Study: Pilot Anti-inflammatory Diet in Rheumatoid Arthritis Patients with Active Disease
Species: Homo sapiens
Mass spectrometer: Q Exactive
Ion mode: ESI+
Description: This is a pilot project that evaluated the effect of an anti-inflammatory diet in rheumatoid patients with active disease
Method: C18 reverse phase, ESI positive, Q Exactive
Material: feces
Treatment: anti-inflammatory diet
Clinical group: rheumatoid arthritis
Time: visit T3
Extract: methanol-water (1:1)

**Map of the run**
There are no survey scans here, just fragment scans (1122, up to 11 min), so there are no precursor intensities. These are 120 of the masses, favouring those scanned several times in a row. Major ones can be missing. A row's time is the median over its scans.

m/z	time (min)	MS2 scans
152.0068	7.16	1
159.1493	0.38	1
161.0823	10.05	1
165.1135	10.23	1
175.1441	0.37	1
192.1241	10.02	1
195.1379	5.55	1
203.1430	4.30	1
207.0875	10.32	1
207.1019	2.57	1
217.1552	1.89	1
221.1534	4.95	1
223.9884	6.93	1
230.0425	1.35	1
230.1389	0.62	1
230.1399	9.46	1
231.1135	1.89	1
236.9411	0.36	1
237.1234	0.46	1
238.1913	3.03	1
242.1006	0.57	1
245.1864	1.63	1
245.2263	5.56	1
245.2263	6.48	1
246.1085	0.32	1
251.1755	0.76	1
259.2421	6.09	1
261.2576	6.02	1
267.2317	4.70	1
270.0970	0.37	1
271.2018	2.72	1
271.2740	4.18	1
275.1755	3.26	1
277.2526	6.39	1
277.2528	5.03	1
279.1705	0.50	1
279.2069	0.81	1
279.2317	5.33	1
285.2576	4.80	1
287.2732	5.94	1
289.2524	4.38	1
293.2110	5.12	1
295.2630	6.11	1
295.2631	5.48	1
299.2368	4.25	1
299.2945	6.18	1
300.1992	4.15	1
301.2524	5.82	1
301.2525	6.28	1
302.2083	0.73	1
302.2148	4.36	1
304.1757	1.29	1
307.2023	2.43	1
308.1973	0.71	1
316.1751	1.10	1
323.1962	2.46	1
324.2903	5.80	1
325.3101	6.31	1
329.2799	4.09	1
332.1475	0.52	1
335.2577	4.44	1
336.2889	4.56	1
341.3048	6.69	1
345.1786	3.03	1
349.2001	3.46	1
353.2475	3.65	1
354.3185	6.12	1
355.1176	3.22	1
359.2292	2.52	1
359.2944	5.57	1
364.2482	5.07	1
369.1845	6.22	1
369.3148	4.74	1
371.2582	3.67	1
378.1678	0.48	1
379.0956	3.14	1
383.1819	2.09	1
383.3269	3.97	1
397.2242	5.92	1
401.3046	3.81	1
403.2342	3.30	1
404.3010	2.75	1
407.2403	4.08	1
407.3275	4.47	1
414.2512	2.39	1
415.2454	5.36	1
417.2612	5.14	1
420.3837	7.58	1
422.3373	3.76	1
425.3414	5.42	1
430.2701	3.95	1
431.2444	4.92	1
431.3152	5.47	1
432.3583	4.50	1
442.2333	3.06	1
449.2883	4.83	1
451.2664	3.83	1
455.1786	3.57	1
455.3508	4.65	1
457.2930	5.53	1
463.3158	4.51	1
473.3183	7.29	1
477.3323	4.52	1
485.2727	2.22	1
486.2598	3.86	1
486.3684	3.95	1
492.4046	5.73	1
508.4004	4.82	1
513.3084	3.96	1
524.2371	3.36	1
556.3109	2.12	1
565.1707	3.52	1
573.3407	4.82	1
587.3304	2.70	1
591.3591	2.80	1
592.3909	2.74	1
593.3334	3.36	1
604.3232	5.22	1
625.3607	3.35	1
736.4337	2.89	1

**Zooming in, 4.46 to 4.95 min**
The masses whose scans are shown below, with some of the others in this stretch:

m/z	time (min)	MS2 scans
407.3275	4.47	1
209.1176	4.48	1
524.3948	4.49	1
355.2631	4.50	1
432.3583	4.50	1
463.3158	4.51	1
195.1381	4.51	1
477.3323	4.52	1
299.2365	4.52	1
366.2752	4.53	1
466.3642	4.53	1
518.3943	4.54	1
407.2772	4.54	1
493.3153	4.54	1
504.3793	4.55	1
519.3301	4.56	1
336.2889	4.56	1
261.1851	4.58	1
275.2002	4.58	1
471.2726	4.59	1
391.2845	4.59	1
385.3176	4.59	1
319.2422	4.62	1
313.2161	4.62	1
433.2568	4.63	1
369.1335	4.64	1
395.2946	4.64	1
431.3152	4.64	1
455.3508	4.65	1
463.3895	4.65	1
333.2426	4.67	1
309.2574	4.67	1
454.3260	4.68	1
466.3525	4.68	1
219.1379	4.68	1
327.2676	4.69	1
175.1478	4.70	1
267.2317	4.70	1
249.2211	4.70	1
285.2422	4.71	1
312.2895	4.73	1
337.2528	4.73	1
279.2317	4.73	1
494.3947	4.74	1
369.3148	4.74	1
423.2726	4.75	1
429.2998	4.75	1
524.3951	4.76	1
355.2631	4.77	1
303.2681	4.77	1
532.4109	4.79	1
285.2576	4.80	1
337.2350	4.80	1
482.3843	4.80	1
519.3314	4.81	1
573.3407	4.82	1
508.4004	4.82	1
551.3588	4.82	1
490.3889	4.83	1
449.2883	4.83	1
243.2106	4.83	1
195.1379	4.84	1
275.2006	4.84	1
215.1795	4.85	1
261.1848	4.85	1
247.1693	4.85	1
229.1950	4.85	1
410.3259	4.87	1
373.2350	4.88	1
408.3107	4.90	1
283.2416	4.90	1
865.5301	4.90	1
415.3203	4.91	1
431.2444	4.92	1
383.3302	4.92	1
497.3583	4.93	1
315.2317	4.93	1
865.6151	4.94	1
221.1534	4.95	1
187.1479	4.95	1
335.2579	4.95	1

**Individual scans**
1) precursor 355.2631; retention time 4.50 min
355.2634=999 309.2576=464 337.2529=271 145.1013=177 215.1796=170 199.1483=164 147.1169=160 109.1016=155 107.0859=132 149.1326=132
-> Fragment formulas: 337.2529 C24H33O+, 309.2576 C23H33+, 215.1796 C16H23+, 145.1013 C11H13+. C24H38O4, seen as [M+H-2H2O]+. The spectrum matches 12-Ketolithocholic acid, CC(CCC(=O)O)C1CCC2C3CCC4CC(O)CCC4(C)C3CC(=O)C12C (MSI level 2).

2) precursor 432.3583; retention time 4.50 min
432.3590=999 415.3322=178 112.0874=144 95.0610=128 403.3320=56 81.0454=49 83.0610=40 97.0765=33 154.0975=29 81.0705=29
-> Fragments: 415.3322 C26H43N2O2+, 403.3320 C25H43N2O2+, 112.0874 C5H10N3+, 95.0610 C5H7N2+, 83.0610 C4H7N2+, 81.0454 C4H5N2+. The ion is C26H46N3O2+.

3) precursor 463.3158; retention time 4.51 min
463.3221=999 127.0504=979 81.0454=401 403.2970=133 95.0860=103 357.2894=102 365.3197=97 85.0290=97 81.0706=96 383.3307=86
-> Best ion formula, uncertain: C29H44NaO3+. Another ion of the same compound would help confirm this.

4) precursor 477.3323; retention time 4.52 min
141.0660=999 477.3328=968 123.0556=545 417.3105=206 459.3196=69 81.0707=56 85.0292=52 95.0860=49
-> Assigned product ions: 417.3105 C25H41N2O3+, 141.0660 C6H9N2O2+, 123.0556 C6H7N2O+, 95.0860 C7H11+, 85.0292 C4H5O2+, 81.0707 C6H9+. Best ion formula, uncertain: C27H45N2O5+.

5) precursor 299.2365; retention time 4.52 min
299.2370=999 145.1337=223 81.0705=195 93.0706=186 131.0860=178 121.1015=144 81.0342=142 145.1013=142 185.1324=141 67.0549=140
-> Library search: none. No formula scored well. By mass alone: 131.0860 C10H11+, 121.1015 C9H13+, 93.0706 C7H9+, 81.0705 C6H9+, 81.0342 C5H5O+.

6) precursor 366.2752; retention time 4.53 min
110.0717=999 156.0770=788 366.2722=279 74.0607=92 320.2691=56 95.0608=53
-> C20H36N3O3+; most likely C20H35N3O3 as [M+H]+. No structure assigned.
Candidates for C20H35N3O3 [M+H]+, with the chance of each: C14:0 N-Acyl Histidine, CCCCCCCCCCCCCC(=O)NC(Cc1cnc[nH]1)C(=O)O 14%; none of these 86%

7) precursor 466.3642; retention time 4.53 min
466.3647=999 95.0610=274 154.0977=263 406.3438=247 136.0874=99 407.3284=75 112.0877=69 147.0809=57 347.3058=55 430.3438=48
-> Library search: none. Formula candidates: C26H48N3O4+ 0.53. The first would be C26H47N3O4 as [M+H]+. Mass differences fit 2 H2O to 430.3438, C2H4O2 to 406.3438. By mass alone: 154.0977 C7H12N3O+, 136.0874 C7H10N3+, 95.0610 C5H7N2+.

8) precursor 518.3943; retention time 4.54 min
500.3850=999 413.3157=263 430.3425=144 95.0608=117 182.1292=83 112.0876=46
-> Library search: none. Formula candidates: C30H52N3O4+ 0.69. The first would be C30H51N3O4 as [M+H]+. If C30H52N3O4+: fragments: 500.3850 C30H50N3O3+, 430.3425 C26H44N3O2+, 413.3157 C26H41N2O2+, 95.0608 C5H7N2+. Mass differences fit H2O to 500.3850.

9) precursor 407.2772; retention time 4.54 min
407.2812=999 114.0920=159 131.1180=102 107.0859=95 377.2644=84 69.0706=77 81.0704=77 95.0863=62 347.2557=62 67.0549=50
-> The ion is C24H39O5+.

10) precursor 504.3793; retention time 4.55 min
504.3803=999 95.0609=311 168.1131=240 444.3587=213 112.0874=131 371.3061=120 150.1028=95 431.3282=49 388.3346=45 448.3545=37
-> Peaks explained: 168.1131 C8H14N3O+, 95.0609 C5H7N2+. The ion is C29H50N3O4+.

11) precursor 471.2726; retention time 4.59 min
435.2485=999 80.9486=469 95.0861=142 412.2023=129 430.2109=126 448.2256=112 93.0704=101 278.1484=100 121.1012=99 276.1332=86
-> Best ion formula, uncertain: C26H40NaO6+. A better scan would help confirm this.

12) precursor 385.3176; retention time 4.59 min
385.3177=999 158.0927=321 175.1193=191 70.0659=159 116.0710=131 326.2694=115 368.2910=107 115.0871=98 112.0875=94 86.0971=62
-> Assigned ions: 175.1193 C6H15N4O2+, 158.0927 C6H12N3O2+, 70.0659 C4H8N+. Neutral formula C20H40N4O3 ([M+H]+); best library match C14:0 N-Acyl Arginine, SMILES CCCCCCCCCCCCCC(=O)NC(CCCN=C(N)N)C(=O)O. Branching and double-bond position are not determined by this spectrum.

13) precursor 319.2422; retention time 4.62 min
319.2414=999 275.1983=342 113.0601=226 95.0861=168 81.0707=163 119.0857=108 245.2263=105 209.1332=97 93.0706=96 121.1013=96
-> Best ion formula, uncertain: C24H31+. Another ion of the same compound would help confirm this.

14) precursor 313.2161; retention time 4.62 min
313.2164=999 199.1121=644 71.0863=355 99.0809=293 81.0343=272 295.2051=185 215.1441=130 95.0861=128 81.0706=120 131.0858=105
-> Level 4: C21H29O2+.

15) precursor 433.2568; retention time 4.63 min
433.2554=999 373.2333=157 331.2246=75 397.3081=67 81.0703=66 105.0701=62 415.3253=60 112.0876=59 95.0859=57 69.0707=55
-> C23H38NaO6+; most likely C23H38O6 as [M+Na]+. No structure assigned. A better scan would help confirm this.

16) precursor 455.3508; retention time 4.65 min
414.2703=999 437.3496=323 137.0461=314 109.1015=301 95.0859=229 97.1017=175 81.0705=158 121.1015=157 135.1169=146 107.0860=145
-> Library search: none. No formula scored well. By mass alone: 137.0461 C5H5N4O+, 109.1015 C8H13+, 97.1017 C7H13+, 95.0859 C7H11+, 81.0705 C6H9+.

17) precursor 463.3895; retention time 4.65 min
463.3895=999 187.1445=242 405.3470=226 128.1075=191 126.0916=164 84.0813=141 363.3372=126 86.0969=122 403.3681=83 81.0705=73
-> Peaks explained: 405.3470 C25H45N2O2+, 363.3372 C23H43N2O+, 187.1445 C9H19N2O2+, 128.1075 C7H14NO+, 126.0916 C7H12NO+, 84.0813 C5H10N+. The ion is C28H51N2O3+.

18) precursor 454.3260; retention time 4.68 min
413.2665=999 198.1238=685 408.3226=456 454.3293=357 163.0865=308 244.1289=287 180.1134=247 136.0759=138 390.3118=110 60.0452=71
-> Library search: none. No formula scored well. Mass differences fit CH2O2 to 408.3226, CH2O2 + H2O to 390.3118. By mass alone: 136.0759 C8H10NO+, 60.0452 C2H6NO+.

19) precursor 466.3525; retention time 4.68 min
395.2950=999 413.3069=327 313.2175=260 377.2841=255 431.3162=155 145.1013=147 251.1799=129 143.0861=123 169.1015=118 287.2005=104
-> Fragment formulas: 413.3069 C27H41O3+, 395.2950 C27H39O2+, 377.2841 C27H37O+. C27H48NO5+; most likely C27H44O5 as [M+NH4]+. No structure assigned.
Candidates for C27H44O5 [M+NH4]+, with the chance of each: 3alpha,12alpha-Dihydroxy-7-oxo-5beta-cholestan-26-oic acid, CC(CCCC(C)C1CCC2C3C(=O)CC4CC(O)CCC4(C)C3CC(O)C12C)C(=O)O 15%; CC1(C)CCC(C(C)(O)C2CCC3(O)C4=CCC5CC(O)C(O)CC5(C)C4CCC23C)O1 4%; none of these 81%

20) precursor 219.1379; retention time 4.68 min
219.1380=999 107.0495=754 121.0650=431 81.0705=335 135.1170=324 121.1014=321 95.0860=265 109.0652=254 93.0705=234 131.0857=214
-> The ion is C14H19O2+.

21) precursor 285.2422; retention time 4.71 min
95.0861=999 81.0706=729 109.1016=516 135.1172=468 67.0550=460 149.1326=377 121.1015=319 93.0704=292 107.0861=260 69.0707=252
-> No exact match. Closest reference: FA 18:2;O ([M+H]+ 297.2424), shifted by -12.0000 (-C). Formula C17H32O3, [M+H]+. The scaffold is a hypothesis.

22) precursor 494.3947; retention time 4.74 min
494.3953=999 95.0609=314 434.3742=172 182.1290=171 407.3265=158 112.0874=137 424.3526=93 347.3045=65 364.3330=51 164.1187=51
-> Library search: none. Formula candidates: C28H52N3O4+ 0.89. The first would be C28H51N3O4 as [M+H]+. Mass differences fit C2H4O2 to 434.3742. By mass alone: 164.1187 C9H14N3+, 112.0874 C5H10N3+, 95.0609 C5H7N2+.

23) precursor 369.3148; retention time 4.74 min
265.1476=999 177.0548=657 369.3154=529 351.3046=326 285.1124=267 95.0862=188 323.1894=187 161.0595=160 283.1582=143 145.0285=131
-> Best ion formula, uncertain: C26H41O+. Another ion of the same compound would help confirm this. Much of the strong signal is not assigned to this ion.

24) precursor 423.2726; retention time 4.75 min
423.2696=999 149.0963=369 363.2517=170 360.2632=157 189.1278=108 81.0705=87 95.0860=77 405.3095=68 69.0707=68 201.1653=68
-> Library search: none. No formula scored well. Mass differences fit C2H4O2 to 363.2517. By mass alone: 149.0963 C10H13O+, 95.0860 C7H11+, 81.0705 C6H9+, 69.0707 C5H9+.

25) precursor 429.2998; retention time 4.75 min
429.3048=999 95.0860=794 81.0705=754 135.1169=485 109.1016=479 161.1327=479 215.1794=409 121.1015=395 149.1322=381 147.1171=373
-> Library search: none. Formula candidates: C27H41O4+ 0.88. By mass alone: 161.1327 C12H17+, 135.1169 C10H15+, 109.1016 C8H13+, 95.0860 C7H11+, 81.0705 C6H9+.

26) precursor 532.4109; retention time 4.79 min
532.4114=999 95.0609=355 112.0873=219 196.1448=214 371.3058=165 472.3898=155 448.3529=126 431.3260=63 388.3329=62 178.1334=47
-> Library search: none. Formula candidates: C31H54N3O4+ 0.82. The first would be C31H53N3O4 as [M+H]+. Mass differences fit C2H4O2 to 472.3898. By mass alone: 112.0873 C5H10N3+, 95.0609 C5H7N2+.

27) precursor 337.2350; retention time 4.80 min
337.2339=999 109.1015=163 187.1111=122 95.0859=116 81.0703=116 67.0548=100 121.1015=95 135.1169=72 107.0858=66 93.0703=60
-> Best ion formula, uncertain: C18H34NaO4+.

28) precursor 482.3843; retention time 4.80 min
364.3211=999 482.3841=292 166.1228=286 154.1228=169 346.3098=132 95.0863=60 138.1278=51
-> Best ion formula, uncertain: C28H52NO5+.

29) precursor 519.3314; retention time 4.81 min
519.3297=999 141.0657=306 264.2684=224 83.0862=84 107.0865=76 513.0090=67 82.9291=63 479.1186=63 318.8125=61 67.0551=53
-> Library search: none. No formula scored well. By mass alone: 141.0657 C6H9N2O2+, 83.0862 C6H11+, 67.0551 C5H7+.

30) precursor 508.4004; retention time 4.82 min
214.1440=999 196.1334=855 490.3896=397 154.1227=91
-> Best ion formula, uncertain: C30H54NO5+.

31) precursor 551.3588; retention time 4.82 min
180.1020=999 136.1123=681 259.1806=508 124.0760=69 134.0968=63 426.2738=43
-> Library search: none. No formula scored well. By mass alone: 136.1123 C9H14N+, 134.0968 C9H12N+, 124.0760 C7H10NO+.

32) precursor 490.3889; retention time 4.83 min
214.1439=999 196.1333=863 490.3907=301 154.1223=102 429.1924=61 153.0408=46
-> Fragments: 214.1439 C11H20NO3+, 196.1333 C11H18NO2+, 154.1223 C9H16NO+. The ion is C30H52NO4+.

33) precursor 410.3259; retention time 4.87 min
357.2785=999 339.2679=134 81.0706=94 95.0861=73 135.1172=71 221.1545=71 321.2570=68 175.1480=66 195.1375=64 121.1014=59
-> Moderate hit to Deoxycholic acid, CC(CCC(=O)O)C1CCC2C3CCC4CC(O)CCC4(C)C3CC(O)C12C; C24H40O4 as [M+NH4]+. The formula is firmer than the structure. Alternative with the same formula: ChenoDeoxyCholic acid (CC(CCC(=O)O)C1CCC2C3C(O)CC4CC(O)CCC4(C)C3CCC12C).

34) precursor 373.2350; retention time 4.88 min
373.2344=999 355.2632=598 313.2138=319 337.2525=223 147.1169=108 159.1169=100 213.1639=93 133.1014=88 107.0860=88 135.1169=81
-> The ion is C21H34NaO4+. Another ion of the same compound would help confirm this.

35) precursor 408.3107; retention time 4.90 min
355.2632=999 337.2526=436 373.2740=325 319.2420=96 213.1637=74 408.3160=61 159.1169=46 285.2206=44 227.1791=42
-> [M+NH4]+ of C24H38O4; a weak lead is 7alpha-hydroxy-3-oxo-5beta-cholan-24-oate, CC(CCC(=O)O)C1CCC2C3C(O)CC4CC(=O)CCC4(C)C3CCC12C or something close to it.

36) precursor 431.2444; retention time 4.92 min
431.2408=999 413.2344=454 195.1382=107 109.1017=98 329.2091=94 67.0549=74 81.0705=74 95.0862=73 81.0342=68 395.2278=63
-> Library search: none. Formula candidates: C26H31N4O2+ 0.69. The first would be C26H30N4O2 as [M+H]+. Mass differences fit H2O to 413.2344. By mass alone: 109.1017 C8H13+, 95.0862 C7H11+, 81.0705 C6H9+, 81.0342 C5H5O+, 67.0549 C5H7+.

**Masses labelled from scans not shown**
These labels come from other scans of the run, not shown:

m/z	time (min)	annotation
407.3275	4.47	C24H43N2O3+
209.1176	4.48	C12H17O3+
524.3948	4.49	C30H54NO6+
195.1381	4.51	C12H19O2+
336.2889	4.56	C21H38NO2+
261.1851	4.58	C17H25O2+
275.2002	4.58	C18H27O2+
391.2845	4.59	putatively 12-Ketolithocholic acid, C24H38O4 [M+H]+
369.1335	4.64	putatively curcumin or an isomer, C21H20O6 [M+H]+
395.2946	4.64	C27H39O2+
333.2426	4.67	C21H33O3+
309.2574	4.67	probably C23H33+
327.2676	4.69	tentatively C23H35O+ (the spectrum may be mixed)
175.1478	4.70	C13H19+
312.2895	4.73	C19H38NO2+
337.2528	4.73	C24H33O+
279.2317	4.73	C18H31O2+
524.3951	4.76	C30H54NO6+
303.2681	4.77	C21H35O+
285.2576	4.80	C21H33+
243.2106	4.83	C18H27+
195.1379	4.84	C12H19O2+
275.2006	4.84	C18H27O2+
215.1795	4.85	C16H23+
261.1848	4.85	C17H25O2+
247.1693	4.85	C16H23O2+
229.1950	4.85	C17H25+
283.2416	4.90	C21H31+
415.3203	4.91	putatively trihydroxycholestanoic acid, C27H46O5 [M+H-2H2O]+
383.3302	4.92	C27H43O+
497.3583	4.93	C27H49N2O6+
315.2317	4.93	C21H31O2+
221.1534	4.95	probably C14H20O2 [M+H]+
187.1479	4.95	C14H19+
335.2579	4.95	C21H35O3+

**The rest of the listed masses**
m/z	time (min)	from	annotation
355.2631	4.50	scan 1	putatively 12-Ketolithocholic acid, C24H38O4 [M+H-2H2O]+
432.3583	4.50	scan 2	C26H46N3O2+
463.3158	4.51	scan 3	tentatively C29H44NaO3+
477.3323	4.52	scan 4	tentatively C27H45N2O5+
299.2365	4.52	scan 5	unknown
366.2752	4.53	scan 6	probably C20H35N3O3 [M+H]+
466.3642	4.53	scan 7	unknown
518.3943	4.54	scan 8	unknown
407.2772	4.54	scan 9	C24H39O5+
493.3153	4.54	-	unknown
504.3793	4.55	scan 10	C29H50N3O4+
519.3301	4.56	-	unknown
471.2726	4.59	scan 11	tentatively C26H40NaO6+
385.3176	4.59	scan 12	putatively C14:0 N-Acyl Arginine or an isomer, C20H40N4O3 [M+H]+
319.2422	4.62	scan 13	tentatively C24H31+
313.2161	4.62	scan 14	C21H29O2+
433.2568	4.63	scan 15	probably C23H38O6 [M+Na]+
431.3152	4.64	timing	probably [M+H-H2O]+ of the molecule that gives 466.3525 (C27H44O5)
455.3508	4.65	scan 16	unknown
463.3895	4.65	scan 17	C28H51N2O3+
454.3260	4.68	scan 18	unknown
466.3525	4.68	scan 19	probably C27H44O5 [M+NH4]+
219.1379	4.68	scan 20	C14H19O2+
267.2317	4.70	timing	probably [M+H-H2O]+ of the molecule that gives 285.2422 (C17H32O3)
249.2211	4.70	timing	probably [M+H-2H2O]+ of the molecule that gives 285.2422 (C17H32O3)
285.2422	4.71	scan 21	probably C17H32O3 [M+H]+
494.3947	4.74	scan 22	unknown
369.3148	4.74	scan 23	tentatively C26H41O+ (the spectrum may be mixed)
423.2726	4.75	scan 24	unknown
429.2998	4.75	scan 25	unknown
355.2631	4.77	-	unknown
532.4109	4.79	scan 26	unknown
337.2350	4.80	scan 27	tentatively C18H34NaO4+
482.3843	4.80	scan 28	tentatively C28H52NO5+
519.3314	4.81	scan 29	unknown
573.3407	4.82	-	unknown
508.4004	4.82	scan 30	tentatively C30H54NO5+
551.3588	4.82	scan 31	unknown
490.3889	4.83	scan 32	C30H52NO4+
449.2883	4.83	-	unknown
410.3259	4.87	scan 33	tentatively Deoxycholic acid or an isomer, C24H40O4 [M+NH4]+
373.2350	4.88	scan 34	probably C21H34NaO4+
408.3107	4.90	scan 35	tentatively 7alpha-hydroxy-3-oxo-5beta-cholan-24-oate or an isomer, C24H38O4 [M+NH4]+
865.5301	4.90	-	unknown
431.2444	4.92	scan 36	unknown
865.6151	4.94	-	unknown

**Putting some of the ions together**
- At 4.68 min, 2 masses probably come from one molecule, C27H44O5: 466.3525 [M+NH4]+ and 431.3152 [M+H-H2O]+.
- At 4.71 min, 3 masses probably come from one molecule, C17H32O3: 285.2422 [M+H]+, 267.2317 [M+H-H2O]+ and 249.2211 [M+H-2H2O]+.